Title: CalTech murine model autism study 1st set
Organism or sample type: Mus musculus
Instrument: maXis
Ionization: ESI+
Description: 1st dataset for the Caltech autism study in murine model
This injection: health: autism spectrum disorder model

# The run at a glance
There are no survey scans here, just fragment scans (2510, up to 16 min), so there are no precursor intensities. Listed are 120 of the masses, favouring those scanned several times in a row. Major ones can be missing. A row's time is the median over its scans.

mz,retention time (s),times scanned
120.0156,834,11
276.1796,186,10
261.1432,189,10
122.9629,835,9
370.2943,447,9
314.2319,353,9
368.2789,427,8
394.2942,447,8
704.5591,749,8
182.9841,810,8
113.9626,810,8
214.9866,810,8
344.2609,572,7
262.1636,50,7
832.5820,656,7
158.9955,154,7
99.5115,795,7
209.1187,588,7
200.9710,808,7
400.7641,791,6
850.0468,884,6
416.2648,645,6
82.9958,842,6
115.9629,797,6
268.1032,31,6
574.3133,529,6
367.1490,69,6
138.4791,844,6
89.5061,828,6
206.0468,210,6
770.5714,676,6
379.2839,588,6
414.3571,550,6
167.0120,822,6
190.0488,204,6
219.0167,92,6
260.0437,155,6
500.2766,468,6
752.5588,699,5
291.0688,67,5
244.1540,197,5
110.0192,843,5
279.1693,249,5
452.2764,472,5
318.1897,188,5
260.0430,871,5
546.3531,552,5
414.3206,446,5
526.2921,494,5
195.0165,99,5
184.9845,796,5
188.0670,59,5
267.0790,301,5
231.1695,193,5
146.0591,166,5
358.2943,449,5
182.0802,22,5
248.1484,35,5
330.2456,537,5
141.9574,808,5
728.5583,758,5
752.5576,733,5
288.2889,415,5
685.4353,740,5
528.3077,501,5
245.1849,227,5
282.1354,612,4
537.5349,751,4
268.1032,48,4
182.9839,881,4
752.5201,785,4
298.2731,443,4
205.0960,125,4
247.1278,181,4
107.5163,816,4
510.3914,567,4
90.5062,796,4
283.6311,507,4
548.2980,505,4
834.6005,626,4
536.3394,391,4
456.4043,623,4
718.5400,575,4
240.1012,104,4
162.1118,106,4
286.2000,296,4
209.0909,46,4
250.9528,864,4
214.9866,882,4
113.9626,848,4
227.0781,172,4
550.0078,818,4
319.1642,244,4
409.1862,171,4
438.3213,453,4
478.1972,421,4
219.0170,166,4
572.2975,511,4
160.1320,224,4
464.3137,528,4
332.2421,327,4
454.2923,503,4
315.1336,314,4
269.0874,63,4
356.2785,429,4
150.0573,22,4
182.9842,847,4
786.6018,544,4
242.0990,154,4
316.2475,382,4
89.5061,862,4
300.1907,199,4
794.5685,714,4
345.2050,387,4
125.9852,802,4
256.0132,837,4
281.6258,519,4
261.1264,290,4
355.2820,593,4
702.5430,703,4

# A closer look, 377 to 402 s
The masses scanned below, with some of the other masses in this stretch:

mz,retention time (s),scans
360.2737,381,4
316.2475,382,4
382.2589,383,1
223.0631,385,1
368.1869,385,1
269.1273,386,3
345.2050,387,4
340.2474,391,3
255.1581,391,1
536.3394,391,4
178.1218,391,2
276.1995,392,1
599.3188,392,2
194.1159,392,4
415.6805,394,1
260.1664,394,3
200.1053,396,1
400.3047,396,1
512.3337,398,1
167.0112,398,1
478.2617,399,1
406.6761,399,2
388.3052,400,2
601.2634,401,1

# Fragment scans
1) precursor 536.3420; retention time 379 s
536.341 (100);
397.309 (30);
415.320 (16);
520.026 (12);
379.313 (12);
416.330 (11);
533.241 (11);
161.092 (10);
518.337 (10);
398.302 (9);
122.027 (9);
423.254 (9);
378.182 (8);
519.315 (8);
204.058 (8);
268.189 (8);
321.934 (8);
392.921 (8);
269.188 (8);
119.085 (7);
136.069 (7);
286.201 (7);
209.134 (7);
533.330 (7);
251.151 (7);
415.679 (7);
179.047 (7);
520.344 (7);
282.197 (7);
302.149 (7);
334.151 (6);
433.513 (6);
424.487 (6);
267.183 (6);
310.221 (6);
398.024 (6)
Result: Ion formula probably C30H50NO5S+. This scan alone may not settle the call.
Assigned peaks: 119.085 C9H11+ | 122.027 C3H8NO2S+ | 179.047 C13H7O+ | 209.134 C13H21S+ | 268.189 C15H26NO3+ | 269.188 C19H25O+ | 286.201 C15H28NO4+ | 398.302 C26H40NO2+ | 416.330 C27H46NS+ | 423.254 C24H39O4S+ | 536.341 C30H50NO5S+ precursor

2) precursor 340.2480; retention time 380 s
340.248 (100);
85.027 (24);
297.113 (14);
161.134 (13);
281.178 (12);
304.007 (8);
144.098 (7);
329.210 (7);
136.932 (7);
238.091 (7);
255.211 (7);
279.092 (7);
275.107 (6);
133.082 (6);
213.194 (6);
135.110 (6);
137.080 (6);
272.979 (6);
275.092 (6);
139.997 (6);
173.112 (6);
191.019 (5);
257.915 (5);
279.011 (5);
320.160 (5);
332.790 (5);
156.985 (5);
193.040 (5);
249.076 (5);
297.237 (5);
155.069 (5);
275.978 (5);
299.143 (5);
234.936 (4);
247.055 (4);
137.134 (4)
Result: Ion formula probably C19H34NO4+.

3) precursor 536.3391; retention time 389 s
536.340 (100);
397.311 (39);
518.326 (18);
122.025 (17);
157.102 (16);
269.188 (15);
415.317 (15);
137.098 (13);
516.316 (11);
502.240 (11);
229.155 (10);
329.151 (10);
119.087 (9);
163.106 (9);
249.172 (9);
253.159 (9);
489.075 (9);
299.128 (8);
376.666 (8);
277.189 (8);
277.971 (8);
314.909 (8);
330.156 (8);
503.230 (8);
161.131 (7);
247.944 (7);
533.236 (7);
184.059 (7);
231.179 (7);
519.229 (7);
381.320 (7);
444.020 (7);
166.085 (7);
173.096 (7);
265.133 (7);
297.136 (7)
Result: Ion formula probably C30H50NO5S+.

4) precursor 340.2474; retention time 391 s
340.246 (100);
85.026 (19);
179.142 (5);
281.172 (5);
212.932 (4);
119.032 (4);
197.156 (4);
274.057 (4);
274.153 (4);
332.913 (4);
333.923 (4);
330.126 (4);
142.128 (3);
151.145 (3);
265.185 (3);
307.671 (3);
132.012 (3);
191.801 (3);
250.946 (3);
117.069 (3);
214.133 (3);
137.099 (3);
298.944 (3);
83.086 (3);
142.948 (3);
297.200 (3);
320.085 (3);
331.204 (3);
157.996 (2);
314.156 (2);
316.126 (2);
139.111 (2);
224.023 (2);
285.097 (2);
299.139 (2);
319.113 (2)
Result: Ion formula C19H34NO4+; adduct and structure open.

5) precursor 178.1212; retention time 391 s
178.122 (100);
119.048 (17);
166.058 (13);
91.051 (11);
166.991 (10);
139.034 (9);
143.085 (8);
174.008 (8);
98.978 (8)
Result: Ion formula probably C11H16NO+.

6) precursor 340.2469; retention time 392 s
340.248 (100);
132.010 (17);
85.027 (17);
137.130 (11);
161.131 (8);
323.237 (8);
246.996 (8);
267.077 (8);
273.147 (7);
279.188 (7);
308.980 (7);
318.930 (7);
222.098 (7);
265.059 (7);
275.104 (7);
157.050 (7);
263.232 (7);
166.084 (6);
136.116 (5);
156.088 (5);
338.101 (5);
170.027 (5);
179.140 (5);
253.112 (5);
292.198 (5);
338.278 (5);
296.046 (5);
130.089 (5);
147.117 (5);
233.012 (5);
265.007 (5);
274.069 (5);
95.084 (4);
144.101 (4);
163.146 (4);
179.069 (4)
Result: Ion formula probably C19H34NO4+.

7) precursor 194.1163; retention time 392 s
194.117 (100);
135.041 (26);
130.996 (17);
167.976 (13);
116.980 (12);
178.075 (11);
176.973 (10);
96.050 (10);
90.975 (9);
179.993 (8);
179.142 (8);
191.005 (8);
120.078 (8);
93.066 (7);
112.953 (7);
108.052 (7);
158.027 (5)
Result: Ion formula probably C11H16NO2+. This scan alone may not settle the call.

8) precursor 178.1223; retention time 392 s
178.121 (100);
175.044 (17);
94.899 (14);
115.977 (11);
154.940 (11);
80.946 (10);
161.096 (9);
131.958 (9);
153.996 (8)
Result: Ion formula probably C11H16NO+.

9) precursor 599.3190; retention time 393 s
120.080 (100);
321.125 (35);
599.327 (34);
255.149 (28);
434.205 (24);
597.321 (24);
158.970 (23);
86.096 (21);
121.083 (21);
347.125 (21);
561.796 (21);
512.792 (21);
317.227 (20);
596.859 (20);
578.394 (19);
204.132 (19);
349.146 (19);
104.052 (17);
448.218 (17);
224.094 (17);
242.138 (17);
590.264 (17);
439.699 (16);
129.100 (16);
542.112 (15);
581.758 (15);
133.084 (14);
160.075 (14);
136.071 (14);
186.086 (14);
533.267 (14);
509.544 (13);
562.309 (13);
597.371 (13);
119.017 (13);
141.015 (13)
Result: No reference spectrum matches. No confident formula. By mass alone: 120.080 C8H10N+, 86.096 C5H12N+. Commonly read as 120.080 (phenylalanine immonium), 86.096 (leucine or isoleucine immonium), though other structures fit.

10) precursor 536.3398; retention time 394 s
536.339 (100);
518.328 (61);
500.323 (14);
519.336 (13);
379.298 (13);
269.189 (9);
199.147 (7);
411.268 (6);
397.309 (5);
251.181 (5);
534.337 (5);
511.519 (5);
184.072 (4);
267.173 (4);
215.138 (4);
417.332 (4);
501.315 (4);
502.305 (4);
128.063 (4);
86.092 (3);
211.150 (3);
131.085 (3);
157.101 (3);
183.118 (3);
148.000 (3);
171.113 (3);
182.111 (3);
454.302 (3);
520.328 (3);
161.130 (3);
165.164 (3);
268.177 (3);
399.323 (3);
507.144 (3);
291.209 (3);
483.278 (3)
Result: Ion formula probably C30H50NO5S+.
Assigned peaks: 131.085 C10H11+ | 157.101 C12H13+ | 165.164 C12H21+ | 183.118 C11H19S+ | 199.147 C15H19+ | 211.150 C13H23S+ | 251.181 C16H27S+ | 267.173 C19H23O+ | 269.189 C19H25O+ | 291.209 C22H27+ | 399.323 C27H43O2+ | 411.268 C27H39OS+ | 417.332 C27H45O3+ | 518.328 C30H48NO4S+ loss of H2O

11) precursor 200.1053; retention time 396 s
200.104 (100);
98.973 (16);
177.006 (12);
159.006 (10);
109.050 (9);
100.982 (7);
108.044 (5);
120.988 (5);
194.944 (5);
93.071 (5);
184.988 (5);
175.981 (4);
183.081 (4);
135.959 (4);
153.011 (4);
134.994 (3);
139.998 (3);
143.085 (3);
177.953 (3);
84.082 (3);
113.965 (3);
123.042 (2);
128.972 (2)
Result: Ion formula probably C11H15NNaO+. This ion alone may not settle the call.

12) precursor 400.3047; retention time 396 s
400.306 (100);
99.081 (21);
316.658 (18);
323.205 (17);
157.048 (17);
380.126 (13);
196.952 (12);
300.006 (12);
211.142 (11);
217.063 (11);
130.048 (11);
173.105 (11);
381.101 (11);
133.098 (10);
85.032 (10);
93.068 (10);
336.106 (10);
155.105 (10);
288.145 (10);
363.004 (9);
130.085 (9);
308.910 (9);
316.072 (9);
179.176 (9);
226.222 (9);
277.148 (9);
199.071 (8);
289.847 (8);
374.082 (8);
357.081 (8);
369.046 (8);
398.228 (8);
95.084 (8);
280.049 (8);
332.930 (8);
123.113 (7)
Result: Ion formula probably C22H42NO5+.

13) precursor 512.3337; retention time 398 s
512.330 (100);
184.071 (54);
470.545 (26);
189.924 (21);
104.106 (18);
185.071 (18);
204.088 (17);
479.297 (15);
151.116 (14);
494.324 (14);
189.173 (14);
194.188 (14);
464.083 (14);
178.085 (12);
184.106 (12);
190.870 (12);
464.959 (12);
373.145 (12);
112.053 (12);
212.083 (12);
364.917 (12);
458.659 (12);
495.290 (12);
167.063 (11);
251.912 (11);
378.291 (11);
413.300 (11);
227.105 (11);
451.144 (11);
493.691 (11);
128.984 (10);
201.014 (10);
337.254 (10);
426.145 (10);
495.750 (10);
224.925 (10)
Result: Ion formula probably C24H51NO8P+.

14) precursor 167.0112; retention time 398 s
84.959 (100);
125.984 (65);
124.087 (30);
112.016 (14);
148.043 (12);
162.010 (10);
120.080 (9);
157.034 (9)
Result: Reads as inorganic or metal-containing ion.

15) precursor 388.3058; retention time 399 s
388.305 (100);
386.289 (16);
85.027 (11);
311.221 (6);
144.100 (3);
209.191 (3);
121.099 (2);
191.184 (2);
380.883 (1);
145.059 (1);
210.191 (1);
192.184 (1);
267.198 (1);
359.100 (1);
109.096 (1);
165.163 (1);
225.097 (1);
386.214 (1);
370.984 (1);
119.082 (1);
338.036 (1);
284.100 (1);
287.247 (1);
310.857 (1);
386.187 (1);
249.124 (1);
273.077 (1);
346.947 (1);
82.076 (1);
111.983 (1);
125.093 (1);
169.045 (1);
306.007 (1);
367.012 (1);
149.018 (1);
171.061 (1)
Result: [M+H]+ of CAR 14:0;O, C21H41NO5 (rule-based lipid annotation). The places of the oxygens and of any double bond are not determined.
Assigned peaks: 85.027 C4H5O2+ | 144.100 C7H14NO2+ | 165.163 C12H21+ | 311.221 C18H31O4+ | 388.305 C21H42NO5+ precursor

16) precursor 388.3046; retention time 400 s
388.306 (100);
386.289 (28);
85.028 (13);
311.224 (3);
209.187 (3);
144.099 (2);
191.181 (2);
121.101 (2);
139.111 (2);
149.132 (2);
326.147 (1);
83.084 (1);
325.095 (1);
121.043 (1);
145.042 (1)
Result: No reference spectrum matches. Formula candidates: C21H42NO5+, score 0.58. Under C21H42NO5+: fragments: 209.187 C14H25O+, 149.132 C11H17+, 139.111 C9H15O+, 121.101 C9H13+, 85.028 C4H5O2+.

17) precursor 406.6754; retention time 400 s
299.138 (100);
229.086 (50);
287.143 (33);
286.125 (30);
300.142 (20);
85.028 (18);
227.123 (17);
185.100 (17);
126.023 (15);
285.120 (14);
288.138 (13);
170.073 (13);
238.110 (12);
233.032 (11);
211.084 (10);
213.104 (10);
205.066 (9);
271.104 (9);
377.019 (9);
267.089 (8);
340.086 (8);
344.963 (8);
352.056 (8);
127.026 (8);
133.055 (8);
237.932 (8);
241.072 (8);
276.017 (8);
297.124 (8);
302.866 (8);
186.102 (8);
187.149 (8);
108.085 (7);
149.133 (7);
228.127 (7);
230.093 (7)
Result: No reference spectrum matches. No confident formula. By mass alone: 149.133 C11H17+, 85.028 C4H5O2+.

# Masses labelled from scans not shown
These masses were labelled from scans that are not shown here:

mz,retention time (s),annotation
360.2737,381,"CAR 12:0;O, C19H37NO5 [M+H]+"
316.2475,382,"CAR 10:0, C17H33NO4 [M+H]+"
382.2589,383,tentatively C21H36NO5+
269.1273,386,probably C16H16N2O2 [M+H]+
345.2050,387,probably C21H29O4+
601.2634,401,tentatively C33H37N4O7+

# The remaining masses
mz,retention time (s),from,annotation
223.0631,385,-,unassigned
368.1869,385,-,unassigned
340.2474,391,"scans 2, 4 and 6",tentatively C19H34NO4+
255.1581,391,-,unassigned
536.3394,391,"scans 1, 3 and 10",tentatively C30H50NO5S+
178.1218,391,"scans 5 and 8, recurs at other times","tentatively C11H16NO+ (perhaps background, or a peak's tail)"
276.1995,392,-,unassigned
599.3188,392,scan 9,unassigned
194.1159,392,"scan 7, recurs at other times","tentatively C11H16NO2+ (perhaps background, or a peak's tail)"
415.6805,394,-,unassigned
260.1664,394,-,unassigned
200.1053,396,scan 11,tentatively C11H15NNaO+
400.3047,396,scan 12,tentatively C22H42NO5+
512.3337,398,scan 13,tentatively C24H51NO8P+
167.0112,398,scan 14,probably an inorganic or metal-containing ion
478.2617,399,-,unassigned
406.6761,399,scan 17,unassigned
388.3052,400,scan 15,"CAR 14:0;O, C21H41NO5 [M+H]+"